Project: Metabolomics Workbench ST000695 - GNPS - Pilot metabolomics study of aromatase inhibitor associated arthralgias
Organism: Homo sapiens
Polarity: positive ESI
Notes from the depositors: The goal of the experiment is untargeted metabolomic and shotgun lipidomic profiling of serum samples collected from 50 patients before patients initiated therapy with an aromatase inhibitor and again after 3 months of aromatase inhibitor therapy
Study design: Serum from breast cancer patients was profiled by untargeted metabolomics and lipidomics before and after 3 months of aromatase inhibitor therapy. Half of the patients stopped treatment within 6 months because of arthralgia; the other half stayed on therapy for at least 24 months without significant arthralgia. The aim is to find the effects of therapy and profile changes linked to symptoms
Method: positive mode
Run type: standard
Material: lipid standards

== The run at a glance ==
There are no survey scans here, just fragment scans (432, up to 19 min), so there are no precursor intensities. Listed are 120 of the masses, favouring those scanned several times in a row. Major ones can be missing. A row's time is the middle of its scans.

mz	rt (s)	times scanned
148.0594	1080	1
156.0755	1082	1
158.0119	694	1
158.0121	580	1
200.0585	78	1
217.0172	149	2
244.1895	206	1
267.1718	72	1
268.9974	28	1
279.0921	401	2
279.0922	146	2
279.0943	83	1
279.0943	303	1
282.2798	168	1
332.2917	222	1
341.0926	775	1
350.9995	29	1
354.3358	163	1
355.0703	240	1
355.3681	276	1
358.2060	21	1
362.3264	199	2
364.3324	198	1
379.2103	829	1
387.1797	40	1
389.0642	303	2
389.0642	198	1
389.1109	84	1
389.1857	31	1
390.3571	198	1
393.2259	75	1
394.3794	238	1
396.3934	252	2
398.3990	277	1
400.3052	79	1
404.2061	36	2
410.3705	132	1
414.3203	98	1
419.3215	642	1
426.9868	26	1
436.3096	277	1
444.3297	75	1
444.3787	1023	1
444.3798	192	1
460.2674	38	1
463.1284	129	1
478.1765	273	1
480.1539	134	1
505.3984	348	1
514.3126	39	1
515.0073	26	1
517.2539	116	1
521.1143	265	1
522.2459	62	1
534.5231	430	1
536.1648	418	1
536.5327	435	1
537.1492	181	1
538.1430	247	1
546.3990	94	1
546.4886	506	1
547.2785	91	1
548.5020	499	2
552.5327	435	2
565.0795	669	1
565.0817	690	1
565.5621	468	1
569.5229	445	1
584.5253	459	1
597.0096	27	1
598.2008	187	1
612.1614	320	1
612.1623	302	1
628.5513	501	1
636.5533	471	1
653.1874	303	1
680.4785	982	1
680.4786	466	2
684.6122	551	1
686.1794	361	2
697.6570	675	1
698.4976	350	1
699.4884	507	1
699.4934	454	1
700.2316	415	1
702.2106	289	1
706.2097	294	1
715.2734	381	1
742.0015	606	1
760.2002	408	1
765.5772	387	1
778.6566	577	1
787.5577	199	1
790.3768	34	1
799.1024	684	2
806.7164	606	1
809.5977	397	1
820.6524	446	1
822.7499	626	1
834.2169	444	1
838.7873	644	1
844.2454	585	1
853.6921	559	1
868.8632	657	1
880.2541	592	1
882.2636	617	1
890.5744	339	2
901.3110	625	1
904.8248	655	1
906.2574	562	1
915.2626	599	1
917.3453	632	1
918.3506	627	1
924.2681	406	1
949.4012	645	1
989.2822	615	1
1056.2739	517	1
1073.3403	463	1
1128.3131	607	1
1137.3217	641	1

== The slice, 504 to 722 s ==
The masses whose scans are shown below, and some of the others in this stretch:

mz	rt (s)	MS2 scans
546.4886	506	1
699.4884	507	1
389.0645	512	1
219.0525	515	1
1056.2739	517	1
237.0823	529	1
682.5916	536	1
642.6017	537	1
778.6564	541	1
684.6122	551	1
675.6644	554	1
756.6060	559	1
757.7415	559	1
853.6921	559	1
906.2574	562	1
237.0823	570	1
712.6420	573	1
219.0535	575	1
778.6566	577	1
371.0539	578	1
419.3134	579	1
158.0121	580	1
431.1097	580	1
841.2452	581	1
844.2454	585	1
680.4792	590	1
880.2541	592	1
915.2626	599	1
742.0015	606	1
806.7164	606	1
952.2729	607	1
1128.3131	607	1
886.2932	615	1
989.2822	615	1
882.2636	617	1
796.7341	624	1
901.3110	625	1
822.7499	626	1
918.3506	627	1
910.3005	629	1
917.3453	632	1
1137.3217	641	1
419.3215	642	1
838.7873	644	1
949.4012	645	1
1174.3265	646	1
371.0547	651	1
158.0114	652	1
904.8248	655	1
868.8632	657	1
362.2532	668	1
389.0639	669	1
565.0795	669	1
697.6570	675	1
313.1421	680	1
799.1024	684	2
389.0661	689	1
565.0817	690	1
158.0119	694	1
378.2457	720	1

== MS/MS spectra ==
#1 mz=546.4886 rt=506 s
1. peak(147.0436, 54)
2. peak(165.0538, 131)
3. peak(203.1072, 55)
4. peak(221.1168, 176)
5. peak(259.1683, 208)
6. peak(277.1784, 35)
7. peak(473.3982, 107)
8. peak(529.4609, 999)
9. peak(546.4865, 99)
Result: [M+NH4]+ of C35H60O3; a weak lead is CCCCCCCCCCCCCCCCCCOC(=O)C=Cc1cc(C(C)(C)C)c(O)c(C(C)(C)C)c1 or something close to it. Confidence 0.67.
Annotated peaks: 546.4865 precursor; 529.4609 C35H61O3+ loss of NH3; 473.3982 C31H53O3+ loss of C4H11N; 259.1683 C17H23O2+; 221.1168 C13H17O3+; 203.1072 C13H15O2+; 165.0538 C9H9O3+; 147.0436 C9H7O2+

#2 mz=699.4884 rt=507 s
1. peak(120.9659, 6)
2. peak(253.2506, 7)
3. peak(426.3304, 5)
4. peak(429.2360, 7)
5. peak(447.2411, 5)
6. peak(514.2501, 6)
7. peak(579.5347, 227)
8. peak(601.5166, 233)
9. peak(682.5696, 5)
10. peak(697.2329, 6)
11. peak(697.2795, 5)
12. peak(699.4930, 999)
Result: Ion C37H73NaO8P+, likely [M+Na]+ of C37H73O8P; structure open. Confidence 0.80. Class: Glycerophospholipids.
Annotated peaks: 699.4930 precursor; 601.5166 C37H70NaO4+ loss of H3PO4; 579.5347 C35H72NaO4+

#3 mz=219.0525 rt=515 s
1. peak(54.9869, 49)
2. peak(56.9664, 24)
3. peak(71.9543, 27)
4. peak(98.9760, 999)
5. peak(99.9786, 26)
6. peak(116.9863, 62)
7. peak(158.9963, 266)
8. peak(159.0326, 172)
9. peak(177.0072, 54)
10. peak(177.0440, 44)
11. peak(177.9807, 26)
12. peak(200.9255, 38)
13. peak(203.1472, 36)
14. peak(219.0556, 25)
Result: Reads as metal adduct ion. Confidence 0.60.

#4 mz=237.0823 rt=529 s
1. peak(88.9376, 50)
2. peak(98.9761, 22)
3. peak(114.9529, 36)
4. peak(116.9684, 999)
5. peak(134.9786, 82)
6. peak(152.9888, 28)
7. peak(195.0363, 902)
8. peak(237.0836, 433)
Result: Reads as inorganic or metal-containing ion. Confidence 0.93.

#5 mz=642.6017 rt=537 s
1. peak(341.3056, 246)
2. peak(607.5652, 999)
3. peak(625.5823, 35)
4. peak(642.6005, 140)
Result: Best ion formula, uncertain: C39H80NO5+.
Annotated peaks: 642.6005 precursor; 607.5652 C39H75O4+ loss of H2O + NH3; 341.3056 C21H41O3+

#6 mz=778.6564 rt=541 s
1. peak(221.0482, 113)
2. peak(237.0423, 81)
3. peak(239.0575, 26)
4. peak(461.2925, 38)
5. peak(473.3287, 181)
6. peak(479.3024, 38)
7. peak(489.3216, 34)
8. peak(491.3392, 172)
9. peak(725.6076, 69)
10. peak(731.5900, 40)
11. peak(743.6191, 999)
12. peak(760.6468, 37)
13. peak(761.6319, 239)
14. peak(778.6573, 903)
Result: Precursor loses NH3 to 761.6319, H2O + NH3 to 743.6191.

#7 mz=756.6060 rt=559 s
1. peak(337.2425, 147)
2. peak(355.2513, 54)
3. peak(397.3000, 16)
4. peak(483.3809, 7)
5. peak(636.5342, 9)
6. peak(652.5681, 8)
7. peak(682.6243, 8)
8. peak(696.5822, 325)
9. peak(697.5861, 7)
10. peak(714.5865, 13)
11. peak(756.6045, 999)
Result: Best ion formula, uncertain: C45H83NNaO6+. This ion alone may not settle the call.

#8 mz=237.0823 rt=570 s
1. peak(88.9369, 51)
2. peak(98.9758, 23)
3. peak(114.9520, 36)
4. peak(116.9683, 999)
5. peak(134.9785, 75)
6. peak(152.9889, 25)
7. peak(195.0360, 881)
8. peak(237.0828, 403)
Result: Reads as inorganic or metal-containing ion. Confidence 0.93.

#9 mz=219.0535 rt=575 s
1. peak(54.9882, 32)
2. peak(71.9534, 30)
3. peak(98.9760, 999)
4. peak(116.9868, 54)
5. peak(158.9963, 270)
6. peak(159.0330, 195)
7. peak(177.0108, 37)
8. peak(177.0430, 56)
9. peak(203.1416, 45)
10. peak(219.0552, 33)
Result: Reads as metal adduct ion. Confidence 0.60.

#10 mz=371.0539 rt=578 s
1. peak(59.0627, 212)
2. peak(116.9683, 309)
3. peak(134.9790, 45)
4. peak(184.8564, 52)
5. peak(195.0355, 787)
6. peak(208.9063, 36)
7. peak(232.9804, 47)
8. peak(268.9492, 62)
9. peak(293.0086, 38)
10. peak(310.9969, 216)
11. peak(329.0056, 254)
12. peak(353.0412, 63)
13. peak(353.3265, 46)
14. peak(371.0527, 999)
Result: Reads as metal adduct ion. This scan alone may not settle the call. Confidence 0.75.

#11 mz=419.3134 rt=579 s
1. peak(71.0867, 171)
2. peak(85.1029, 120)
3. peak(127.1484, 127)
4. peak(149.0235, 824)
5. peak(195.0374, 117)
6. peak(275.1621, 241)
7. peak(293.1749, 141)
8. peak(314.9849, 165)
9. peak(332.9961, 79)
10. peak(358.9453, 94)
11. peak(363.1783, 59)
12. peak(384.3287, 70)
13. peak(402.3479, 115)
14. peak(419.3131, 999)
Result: Ion C26H43O4+, likely [M+H]+ of C26H42O4; structure open. Confidence 0.76. Class: Benzene and substituted derivatives. This scan alone may not settle the call.
Candidates for C26H42O4 [M+H]+, with the chance of each: Diisononyl phthalate, CC(C)CCCCCCOC(=O)c1ccccc1C(=O)OCCCCCCC(C)C: 0.12; Octyl decyl phthalate, CCCCCCCCCCOC(=O)c1ccccc1C(=O)OCCCCCCCC: 0.05; 2-(16-methylheptadecoxycarbonyl)benzoic acid, CC(C)CCCCCCCCCCCCCCCOC(=O)c1ccccc1C(=O)O: 0.05; Dinonyl phthalate, CCCCCCCCCOC(=O)c1ccccc1C(=O)OCCCCCCCCC: 0.04; bis(4,5-dimethylheptyl) benzene-1,2-dicarboxylate, CCC(C)C(C)CCCOC(=O)c1ccccc1C(=O)OCCCC(C)C(C)CC: 0.04; not listed: 0.70
Annotated peaks: 419.3131 precursor; 293.1749 C17H25O4+; 275.1621 C17H23O3+; 149.0235 C8H5O3+; 127.1484 C9H19+; 71.0867 C5H11+

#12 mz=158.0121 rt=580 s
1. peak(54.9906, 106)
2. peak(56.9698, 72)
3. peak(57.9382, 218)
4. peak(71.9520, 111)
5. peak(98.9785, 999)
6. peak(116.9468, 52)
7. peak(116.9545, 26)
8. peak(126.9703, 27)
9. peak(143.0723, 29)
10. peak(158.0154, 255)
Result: Reads as inorganic or metal-containing ion. Confidence 0.80.

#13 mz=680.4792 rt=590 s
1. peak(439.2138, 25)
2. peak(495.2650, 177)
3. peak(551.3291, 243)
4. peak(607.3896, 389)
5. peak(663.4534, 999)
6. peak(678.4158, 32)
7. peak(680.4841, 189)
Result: [M+NH4]+ of C42H63O4P; probably Tris(2,4-di-tert-butylphenyl)phosphate, CC(C)(C)c1ccc(OP(=O)(Oc2ccc(C(C)(C)C)cc2C(C)(C)C)Oc2ccc(C(C)(C)C)cc2C(C)(C)C)c(C(C)(C)C)c1 or a near isomer. Confidence 0.78.
Candidates for C42H63O4P [M+NH4]+, with the chance of each: Tris(2,4-di-tert-butylphenyl)phosphate, CC(C)(C)c1ccc(OP(=O)(Oc2ccc(C(C)(C)C)cc2C(C)(C)C)Oc2ccc(C(C)(C)C)cc2C(C)(C)C)c(C(C)(C)C)c1: 0.36; tris(3,5-ditert-butylphenyl) phosphate, CC(C)(C)c1cc(OP(=O)(Oc2cc(C(C)(C)C)cc(C(C)(C)C)c2)Oc2cc(C(C)(C)C)cc(C(C)(C)C)c2)cc(C(C)(C)C)c1: 0.04; not listed: 0.60
Annotated peaks: 680.4841 precursor; 663.4534 C42H64O4P+ loss of NH3; 607.3896 C38H56O4P+ loss of C4H11N; 551.3291 C34H48O4P+; 495.2650 C30H40O4P+

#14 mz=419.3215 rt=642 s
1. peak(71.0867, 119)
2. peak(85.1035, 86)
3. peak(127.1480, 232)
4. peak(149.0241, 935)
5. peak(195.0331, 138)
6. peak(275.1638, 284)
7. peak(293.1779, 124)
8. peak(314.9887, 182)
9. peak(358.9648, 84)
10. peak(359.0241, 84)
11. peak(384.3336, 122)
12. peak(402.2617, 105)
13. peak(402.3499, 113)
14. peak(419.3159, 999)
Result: Low-mass fragments fit 127.1480 C9H19+, 71.0867 C5H11+.

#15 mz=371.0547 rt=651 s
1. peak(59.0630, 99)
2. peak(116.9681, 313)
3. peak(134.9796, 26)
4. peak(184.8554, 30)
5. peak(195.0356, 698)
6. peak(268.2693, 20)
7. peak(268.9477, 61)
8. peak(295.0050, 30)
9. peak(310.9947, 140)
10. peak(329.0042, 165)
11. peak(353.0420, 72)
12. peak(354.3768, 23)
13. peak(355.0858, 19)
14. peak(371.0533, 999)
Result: Reads as metal adduct ion. This scan alone may not settle the call. Confidence 0.75.

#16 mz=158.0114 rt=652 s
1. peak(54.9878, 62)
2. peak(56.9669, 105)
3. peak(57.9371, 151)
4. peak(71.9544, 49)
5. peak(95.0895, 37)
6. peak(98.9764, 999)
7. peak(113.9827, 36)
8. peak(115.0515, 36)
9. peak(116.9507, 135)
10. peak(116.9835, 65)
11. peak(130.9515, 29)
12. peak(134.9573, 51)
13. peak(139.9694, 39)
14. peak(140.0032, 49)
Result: Reads as inorganic or metal-containing ion. Confidence 0.80.

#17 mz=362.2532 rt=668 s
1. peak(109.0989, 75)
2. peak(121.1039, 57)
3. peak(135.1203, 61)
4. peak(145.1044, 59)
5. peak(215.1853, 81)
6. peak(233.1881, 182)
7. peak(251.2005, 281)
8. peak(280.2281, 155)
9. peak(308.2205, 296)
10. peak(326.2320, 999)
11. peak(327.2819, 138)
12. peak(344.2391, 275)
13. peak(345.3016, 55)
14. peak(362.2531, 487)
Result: Ranked ion formulas (unconfirmed): C18H36NO6+, score 0.90. Top candidate: [M+H]+ of C18H35NO6. Under C18H36NO6+: assigned ions: 326.2320 C18H32NO4+, 308.2205 C18H30NO3+, 280.2281 C17H30NO2+, 251.2005 C16H27O2+, 233.1881 C16H25O+. Precursor loses 2 H2O to 326.2320, 3 H2O to 308.2205.

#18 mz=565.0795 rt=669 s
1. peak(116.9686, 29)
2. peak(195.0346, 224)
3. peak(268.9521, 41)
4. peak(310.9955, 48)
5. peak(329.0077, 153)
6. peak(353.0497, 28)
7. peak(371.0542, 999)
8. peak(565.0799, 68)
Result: Ranked ion formulas (unconfirmed): C27H22N2O8PS+, score 0.09.

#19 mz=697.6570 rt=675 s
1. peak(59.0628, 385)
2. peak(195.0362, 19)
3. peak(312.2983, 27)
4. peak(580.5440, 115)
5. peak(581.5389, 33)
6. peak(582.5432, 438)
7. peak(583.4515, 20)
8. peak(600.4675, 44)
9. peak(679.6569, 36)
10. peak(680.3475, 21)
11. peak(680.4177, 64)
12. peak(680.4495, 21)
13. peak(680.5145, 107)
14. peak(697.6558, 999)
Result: Composition C44H86N2NaO2+; not identified further. This ion alone may not settle the call.

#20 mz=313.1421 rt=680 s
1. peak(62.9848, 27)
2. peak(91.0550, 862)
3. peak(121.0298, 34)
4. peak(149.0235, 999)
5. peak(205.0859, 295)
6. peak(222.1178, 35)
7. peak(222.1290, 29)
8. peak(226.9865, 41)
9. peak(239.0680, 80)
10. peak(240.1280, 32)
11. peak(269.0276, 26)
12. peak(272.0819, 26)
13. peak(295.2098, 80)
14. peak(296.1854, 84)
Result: [M+H]+ of C19H20O4; probably Benzyl butyl phthalate, CCCCOC(=O)c1ccccc1C(=O)OCc1ccccc1 or a near isomer. Confidence 0.79. Class: Benzene and substituted derivatives.
Candidates for C19H20O4 [M+H]+, with the chance of each: Benzyl butyl phthalate, CCCCOC(=O)c1ccccc1C(=O)OCc1ccccc1: 0.44; not listed: 0.56
Annotated peaks: 239.0680 C15H11O3+ loss of C4H10O; 205.0859 C12H13O3+; 149.0235 C8H5O3+; 91.0550 C7H7+

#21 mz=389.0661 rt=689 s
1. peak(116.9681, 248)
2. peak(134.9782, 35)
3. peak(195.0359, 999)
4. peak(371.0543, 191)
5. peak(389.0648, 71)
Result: Possibly a dimer of the ion at 195.0359. Ranked ion formulas (unconfirmed): C13H18N4O6PS+, score 0.33.

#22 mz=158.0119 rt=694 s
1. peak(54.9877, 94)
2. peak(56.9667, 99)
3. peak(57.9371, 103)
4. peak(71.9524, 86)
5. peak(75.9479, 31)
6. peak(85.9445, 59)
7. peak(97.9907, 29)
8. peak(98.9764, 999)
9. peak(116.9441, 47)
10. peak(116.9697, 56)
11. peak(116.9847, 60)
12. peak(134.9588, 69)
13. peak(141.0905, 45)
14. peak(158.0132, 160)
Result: Reads as inorganic or metal-containing ion. Confidence 0.80.

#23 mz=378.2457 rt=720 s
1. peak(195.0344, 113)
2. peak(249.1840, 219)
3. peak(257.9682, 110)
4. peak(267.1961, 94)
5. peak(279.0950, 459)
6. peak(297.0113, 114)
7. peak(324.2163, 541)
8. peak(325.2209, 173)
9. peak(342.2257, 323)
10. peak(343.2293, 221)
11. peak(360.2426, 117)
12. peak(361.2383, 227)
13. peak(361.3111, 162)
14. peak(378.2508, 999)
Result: Ion C18H36NO7+, likely [M+H]+ of C18H35NO7; structure open.

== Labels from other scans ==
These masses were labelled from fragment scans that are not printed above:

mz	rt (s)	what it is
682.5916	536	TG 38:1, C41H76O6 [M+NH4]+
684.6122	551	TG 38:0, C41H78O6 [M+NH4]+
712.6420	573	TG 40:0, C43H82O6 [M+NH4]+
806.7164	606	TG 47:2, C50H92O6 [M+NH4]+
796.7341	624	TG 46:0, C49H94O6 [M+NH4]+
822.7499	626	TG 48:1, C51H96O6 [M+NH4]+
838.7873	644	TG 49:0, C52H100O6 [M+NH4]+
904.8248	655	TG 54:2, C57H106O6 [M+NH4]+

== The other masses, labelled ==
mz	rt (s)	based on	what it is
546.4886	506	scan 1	tentatively CCCCCCCCCCCCCCCCCCOC(=O)C=Cc1cc(C(C)(C)C)c(O)c(C(C)(C)C)c1 or an isomer, C35H60O3 [M+NH4]+, usually a lab contaminant
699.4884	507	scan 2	probably C37H73O8P [M+Na]+
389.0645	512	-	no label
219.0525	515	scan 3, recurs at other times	probably a metal adduct ion (perhaps background, or a peak's tail)
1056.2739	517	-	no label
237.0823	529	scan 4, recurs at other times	probably an inorganic or metal-containing ion (perhaps background, or a peak's tail)
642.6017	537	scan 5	tentatively C39H80NO5+
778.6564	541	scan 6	no label
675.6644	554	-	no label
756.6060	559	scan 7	tentatively C45H83NNaO6+
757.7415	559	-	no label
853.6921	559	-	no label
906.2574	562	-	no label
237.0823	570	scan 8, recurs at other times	probably an inorganic or metal-containing ion (perhaps background, or a peak's tail)
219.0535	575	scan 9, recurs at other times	probably a metal adduct ion (perhaps background, or a peak's tail)
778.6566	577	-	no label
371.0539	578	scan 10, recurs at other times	probably a metal adduct ion (perhaps background, or a peak's tail)
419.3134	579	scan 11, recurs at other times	probably C26H42O4 [M+H]+ (perhaps background, or a peak's tail)
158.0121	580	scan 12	probably an inorganic or metal-containing ion
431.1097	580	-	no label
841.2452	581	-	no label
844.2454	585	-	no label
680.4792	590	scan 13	likely Tris(2,4-di-tert-butylphenyl)phosphate or an isomer, C42H63O4P [M+NH4]+, usually a lab contaminant
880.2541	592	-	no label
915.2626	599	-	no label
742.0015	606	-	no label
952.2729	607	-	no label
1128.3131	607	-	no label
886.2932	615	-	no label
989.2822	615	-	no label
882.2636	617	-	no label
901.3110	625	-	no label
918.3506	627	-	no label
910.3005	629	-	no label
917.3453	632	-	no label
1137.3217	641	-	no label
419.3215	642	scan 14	no label
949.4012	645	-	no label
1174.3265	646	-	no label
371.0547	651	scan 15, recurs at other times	probably a metal adduct ion (perhaps background, or a peak's tail)
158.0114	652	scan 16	probably an inorganic or metal-containing ion
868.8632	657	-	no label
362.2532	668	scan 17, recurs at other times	no label (perhaps background, or a peak's tail)
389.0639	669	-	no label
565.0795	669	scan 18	no label
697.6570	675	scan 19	probably C44H86N2NaO2+
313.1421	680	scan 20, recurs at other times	likely Benzyl butyl phthalate or an isomer, C19H20O4 [M+H]+, usually a lab contaminant (perhaps background, or a peak's tail)
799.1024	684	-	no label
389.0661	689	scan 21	no label
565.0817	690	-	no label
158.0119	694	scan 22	probably an inorganic or metal-containing ion
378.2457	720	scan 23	probably C18H35NO7 [M+H]+